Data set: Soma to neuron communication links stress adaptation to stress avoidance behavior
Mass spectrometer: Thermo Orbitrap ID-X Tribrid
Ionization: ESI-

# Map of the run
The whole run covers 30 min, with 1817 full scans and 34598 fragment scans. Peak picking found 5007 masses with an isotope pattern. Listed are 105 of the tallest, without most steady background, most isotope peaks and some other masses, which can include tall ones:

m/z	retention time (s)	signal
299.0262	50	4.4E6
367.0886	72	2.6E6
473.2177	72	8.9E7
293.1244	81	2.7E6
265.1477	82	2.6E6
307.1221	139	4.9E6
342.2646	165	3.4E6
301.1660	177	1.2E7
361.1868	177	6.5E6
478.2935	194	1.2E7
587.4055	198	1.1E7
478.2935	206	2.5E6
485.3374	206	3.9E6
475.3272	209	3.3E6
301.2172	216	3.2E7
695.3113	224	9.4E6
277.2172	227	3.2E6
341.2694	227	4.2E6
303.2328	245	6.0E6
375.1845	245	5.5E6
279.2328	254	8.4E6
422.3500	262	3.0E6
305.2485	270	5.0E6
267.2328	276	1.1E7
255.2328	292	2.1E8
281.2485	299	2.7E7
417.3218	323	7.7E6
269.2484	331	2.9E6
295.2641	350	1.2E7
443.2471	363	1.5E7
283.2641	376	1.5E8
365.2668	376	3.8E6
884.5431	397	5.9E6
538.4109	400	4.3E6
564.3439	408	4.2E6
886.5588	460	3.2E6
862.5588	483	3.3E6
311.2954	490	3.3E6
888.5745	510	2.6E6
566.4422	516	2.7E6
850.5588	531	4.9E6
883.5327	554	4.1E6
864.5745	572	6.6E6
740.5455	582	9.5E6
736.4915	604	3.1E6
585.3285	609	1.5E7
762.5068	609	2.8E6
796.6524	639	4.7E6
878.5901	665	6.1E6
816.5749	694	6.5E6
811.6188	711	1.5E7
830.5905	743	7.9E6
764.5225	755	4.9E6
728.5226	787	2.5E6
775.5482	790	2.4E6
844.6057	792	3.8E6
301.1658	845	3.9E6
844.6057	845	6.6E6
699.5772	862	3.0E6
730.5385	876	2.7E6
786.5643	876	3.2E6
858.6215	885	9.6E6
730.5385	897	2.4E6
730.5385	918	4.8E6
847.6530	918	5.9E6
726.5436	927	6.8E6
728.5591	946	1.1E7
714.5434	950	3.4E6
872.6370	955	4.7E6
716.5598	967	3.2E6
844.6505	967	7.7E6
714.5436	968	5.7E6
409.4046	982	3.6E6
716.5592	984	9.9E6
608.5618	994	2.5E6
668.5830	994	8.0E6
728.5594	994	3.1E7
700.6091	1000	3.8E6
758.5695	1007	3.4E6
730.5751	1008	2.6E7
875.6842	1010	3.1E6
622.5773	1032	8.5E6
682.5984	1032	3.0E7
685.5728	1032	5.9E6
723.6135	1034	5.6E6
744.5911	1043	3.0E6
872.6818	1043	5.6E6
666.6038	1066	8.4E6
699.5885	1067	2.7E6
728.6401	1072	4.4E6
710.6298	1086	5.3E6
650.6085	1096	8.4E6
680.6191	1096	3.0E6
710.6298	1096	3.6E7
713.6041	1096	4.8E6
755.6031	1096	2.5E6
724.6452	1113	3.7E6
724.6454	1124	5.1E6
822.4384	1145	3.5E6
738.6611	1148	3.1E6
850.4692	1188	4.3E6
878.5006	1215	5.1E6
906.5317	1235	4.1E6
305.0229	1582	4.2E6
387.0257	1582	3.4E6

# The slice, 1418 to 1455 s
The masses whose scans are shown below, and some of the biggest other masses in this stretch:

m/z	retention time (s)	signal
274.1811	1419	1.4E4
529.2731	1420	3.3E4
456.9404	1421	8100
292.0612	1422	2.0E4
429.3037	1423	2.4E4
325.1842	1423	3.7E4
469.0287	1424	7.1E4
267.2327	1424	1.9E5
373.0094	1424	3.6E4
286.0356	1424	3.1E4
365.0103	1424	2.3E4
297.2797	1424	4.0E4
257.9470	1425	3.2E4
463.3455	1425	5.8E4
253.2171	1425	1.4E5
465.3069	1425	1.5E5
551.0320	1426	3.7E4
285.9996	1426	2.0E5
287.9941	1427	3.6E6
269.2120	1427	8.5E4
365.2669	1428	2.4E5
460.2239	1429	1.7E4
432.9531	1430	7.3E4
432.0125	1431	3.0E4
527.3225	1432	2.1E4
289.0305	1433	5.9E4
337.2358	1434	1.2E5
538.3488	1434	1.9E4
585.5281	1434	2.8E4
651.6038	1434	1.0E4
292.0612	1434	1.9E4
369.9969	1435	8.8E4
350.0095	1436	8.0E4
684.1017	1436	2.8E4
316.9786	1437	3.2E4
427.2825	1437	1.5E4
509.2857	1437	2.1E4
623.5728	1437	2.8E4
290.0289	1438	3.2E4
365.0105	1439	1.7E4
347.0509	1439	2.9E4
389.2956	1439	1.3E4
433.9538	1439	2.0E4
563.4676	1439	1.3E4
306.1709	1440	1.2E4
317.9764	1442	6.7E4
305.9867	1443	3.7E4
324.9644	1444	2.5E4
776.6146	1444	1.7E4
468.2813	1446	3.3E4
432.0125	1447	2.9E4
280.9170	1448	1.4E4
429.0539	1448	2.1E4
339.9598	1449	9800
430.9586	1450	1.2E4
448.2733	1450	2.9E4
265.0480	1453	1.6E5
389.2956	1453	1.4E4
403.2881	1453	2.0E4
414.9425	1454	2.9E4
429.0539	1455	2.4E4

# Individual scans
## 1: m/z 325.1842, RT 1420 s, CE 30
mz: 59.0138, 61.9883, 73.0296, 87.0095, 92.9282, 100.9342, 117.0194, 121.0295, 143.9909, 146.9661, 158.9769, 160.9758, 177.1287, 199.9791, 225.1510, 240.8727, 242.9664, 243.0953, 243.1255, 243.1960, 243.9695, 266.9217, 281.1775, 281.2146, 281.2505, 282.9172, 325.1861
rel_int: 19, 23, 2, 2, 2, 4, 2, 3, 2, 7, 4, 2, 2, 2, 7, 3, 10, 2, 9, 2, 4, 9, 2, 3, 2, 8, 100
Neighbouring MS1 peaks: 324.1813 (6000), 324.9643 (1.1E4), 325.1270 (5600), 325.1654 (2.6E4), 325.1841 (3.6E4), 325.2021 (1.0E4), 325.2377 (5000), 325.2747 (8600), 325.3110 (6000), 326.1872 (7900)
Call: Unknown. The spectrum may be mixed.

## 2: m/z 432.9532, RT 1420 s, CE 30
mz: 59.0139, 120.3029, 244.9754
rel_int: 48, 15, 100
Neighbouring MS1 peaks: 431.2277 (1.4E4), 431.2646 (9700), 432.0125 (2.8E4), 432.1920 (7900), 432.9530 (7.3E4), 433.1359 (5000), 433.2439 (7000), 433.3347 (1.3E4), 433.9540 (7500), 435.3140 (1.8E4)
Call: Likely inorganic or metal-containing ion. This scan alone may not settle the call. (p = 0.78)

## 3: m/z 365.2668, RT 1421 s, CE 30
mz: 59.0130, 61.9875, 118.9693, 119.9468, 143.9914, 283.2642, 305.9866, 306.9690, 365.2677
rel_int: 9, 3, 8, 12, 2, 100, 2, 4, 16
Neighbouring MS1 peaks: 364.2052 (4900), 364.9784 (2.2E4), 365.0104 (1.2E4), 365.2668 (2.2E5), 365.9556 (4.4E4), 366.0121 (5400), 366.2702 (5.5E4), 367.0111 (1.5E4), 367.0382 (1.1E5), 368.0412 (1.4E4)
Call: Tentative composition C20H38NaO4-. This ion alone may not settle the call. (p = 0.76).
Annotated peaks:
- m/z 365.2677 C20H38NaO4- precursor
- m/z 283.2642 C18H35O2- loss of C2H3NaO2
- m/z 59.0130 C2H3O2-

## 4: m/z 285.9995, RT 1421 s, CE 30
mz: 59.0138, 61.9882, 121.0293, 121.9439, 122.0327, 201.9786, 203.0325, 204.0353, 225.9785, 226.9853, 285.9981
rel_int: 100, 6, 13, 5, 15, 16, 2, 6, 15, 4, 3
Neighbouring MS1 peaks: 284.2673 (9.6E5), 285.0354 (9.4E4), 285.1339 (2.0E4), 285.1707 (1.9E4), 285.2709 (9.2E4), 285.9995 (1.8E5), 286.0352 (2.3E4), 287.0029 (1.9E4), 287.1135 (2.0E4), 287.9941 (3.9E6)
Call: Neutral losses: C2H4O2 to 225.9785.

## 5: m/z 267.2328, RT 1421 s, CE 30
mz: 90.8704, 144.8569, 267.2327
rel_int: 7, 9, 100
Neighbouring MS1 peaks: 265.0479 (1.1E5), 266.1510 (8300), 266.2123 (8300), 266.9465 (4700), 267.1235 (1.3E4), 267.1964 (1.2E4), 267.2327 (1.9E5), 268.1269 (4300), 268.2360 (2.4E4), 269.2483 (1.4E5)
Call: Tentative composition C17H31O2-. This scan alone may not settle the call.

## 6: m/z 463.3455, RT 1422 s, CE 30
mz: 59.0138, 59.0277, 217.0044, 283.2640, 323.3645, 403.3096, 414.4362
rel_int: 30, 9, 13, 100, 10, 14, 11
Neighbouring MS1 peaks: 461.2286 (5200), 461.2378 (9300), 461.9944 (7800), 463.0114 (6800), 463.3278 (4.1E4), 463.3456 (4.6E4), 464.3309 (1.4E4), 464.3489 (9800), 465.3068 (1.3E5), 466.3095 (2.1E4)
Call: Formula candidates: C25H51O5S- 0.23. The spectrum may be mixed.

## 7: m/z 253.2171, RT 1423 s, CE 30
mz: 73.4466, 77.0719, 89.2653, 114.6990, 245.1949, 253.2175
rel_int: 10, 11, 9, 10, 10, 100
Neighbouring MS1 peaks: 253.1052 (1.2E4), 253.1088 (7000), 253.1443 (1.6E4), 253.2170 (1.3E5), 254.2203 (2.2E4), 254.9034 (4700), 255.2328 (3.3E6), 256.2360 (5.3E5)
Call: Tentative composition C16H29O2-. This scan alone may not settle the call.

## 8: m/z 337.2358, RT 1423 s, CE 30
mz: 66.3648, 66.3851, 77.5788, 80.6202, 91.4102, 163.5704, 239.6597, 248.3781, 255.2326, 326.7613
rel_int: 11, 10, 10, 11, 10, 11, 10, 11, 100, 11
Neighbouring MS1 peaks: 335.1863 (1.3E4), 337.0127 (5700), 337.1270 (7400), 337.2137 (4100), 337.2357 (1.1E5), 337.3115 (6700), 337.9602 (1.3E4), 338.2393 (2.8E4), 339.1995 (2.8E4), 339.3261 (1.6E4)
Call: Tentative composition C18H34NaO4-. This ion alone may not settle the call. (p = 0.83).
Annotated peaks:
- m/z 255.2326 C16H31O2- loss of C2H3NaO2

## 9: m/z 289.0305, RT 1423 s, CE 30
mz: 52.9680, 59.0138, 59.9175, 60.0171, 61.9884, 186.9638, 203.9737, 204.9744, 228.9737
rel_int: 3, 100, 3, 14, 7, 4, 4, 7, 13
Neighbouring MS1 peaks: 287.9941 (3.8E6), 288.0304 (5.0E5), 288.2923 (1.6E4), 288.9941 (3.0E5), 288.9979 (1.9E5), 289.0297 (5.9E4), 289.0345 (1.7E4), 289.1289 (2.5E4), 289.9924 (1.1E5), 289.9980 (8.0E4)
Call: Formula candidates: C9H9N2O9- 0.43. The spectrum may be mixed.

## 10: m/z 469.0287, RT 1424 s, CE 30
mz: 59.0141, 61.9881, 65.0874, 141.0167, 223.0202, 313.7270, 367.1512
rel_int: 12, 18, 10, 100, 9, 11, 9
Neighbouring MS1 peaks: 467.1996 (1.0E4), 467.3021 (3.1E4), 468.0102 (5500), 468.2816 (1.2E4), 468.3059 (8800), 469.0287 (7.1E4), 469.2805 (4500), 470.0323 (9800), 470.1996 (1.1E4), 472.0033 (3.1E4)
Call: Likely salt cluster ion: C12H18O12Na5-. (p = 0.92)

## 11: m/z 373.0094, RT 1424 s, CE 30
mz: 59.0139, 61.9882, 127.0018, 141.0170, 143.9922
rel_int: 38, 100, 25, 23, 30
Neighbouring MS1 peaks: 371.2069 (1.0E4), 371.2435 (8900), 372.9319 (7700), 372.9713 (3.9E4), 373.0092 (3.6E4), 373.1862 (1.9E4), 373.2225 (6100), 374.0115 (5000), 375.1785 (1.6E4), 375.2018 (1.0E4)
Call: Formula candidates: C11H9N4O9S- 0.12. The spectrum may be mixed.

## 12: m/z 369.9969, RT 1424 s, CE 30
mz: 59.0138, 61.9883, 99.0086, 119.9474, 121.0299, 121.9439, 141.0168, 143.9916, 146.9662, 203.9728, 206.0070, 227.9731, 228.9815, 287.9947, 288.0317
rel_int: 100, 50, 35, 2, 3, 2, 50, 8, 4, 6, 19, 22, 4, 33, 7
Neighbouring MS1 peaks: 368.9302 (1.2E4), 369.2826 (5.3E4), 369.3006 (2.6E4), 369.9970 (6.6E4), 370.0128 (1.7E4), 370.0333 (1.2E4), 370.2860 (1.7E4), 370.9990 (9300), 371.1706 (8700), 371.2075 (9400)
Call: Likely magnesium adduct ion: MgC16H9NO6Cl-. (p = 0.51) The spectrum may be mixed.

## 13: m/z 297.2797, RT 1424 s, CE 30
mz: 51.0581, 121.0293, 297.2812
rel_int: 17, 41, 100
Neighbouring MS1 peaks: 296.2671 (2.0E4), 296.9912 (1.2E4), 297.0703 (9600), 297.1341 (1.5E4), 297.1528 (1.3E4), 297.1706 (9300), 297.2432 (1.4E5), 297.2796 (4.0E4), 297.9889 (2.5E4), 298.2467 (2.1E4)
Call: Ion formula C19H37O2-; adduct and structure open. This scan alone may not settle the call. The spectrum may be mixed.

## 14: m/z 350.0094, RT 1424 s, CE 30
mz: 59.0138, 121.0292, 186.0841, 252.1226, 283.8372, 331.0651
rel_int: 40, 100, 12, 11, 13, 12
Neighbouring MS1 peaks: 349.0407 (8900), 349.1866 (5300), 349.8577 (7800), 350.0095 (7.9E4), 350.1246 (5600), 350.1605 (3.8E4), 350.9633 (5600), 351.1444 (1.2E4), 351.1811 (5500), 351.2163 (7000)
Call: Ion formula C13H10N3O5P2-; adduct and structure open. This scan alone may not settle the call. (p = 0.94).
Annotated peaks:
- m/z 121.0292 C7H5O2-
- m/z 59.0138 C2H3O2-

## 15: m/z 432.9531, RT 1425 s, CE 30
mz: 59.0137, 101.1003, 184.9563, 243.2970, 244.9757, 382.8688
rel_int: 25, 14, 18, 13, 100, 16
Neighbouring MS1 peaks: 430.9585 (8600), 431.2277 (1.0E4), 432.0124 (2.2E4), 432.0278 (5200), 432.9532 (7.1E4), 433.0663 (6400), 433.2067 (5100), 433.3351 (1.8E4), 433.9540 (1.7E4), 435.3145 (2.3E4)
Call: Likely inorganic or metal-containing ion. (p = 0.80)

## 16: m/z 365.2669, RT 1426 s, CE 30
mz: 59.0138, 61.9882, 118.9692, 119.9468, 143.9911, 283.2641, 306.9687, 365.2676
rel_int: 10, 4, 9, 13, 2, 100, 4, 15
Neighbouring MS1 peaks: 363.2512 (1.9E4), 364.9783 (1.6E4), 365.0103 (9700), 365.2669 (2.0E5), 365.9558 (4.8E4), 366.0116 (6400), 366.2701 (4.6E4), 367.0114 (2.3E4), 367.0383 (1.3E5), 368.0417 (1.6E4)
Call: Tentative composition C20H38NaO4-. This ion alone may not settle the call. (p = 0.86).
Annotated peaks:
- m/z 365.2676 C20H38NaO4- precursor
- m/z 283.2641 C18H35O2- loss of C2H3NaO2
- m/z 59.0138 C2H3O2-

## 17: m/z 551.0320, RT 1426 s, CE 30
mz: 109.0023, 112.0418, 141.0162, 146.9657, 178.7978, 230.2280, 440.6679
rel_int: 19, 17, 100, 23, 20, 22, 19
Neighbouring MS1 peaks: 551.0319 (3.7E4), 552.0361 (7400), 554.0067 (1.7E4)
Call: Likely salt cluster ion: C14H21O14Na6-. This scan alone may not settle the call. (p = 0.92)

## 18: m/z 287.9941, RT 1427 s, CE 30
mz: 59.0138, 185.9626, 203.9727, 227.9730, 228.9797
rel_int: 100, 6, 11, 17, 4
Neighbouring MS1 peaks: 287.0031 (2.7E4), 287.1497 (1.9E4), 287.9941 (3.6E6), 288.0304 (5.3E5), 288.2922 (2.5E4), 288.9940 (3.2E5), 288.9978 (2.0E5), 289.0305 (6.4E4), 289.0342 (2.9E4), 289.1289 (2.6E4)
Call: Neutral losses: C2H4O2 to 227.9730.

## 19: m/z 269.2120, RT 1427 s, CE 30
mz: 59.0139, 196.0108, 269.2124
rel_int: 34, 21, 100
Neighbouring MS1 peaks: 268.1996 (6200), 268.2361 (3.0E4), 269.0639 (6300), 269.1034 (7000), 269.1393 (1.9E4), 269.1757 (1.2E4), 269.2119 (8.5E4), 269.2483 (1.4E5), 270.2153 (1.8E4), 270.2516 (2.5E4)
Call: Tentative composition C16H29O3-. This scan alone may not settle the call. (p = 0.77) The spectrum may be mixed.
Annotated peaks:
- m/z 269.2124 C16H29O3- precursor
- m/z 59.0139 C2H3O2-

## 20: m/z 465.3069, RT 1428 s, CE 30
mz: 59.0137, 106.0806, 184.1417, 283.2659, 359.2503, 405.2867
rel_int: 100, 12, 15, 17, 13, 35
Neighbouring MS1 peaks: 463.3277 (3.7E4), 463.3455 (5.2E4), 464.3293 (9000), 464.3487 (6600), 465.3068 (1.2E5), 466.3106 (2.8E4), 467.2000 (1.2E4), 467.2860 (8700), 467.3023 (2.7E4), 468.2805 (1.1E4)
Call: Neutral losses: C2H4O2 to 405.2867. Formula candidates: C23H45O9- 0.41.

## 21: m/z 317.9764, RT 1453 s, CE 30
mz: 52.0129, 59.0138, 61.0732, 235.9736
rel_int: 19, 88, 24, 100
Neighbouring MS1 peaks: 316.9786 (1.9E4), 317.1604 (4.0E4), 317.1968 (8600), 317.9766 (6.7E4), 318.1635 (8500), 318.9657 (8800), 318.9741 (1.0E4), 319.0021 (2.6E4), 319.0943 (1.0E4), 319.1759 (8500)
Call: Likely salt cluster ion: C6H11NO8PNaK-. This scan alone may not settle the call. (p = 0.93)

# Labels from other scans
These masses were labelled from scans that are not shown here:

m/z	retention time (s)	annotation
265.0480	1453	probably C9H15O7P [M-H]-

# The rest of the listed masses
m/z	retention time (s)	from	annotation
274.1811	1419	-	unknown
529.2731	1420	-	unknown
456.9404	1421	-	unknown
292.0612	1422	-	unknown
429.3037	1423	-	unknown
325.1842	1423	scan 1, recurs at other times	unknown (perhaps background, or a peak's tail)
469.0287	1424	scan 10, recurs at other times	probably a salt cluster ion (perhaps background, or a peak's tail)
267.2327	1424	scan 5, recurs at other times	tentatively C17H31O2- (perhaps background, or a peak's tail)
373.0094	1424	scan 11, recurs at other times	unknown (perhaps background, or a peak's tail)
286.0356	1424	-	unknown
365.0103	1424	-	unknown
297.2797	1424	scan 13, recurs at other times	probably C19H37O2- (the spectrum may be mixed) (perhaps background, or a peak's tail)
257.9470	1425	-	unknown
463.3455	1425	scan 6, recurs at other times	unknown (perhaps background, or a peak's tail)
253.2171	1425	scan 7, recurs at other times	tentatively C16H29O2- (perhaps background, or a peak's tail)
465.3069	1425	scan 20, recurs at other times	unknown (perhaps background, or a peak's tail)
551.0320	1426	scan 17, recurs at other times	probably a salt cluster ion (perhaps background, or a peak's tail)
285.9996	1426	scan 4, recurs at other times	unknown (perhaps background, or a peak's tail)
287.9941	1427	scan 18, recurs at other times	unknown (perhaps background, or a peak's tail)
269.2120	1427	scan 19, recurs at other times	tentatively C16H29O3- (the spectrum may be mixed) (perhaps background, or a peak's tail)
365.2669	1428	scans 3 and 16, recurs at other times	tentatively C20H38NaO4- (perhaps background, or a peak's tail)
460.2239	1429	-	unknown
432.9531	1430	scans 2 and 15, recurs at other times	probably an inorganic or metal-containing ion (perhaps background, or a peak's tail)
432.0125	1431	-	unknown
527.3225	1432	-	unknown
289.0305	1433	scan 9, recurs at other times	unknown (perhaps background, or a peak's tail)
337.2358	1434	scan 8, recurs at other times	tentatively C18H34NaO4- (perhaps background, or a peak's tail)
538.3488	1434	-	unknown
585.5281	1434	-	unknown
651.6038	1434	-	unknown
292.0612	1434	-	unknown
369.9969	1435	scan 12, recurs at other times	probably a magnesium adduct ion (perhaps background, or a peak's tail)
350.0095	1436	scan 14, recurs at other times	probably C13H10N3O5P2- (perhaps background, or a peak's tail)
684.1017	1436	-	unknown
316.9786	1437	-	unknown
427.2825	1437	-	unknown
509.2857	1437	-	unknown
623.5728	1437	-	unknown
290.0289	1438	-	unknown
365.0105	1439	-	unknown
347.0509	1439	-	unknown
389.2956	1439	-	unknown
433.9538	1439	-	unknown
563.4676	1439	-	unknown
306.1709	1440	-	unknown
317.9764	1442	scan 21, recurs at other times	probably a salt cluster ion (perhaps background, or a peak's tail)
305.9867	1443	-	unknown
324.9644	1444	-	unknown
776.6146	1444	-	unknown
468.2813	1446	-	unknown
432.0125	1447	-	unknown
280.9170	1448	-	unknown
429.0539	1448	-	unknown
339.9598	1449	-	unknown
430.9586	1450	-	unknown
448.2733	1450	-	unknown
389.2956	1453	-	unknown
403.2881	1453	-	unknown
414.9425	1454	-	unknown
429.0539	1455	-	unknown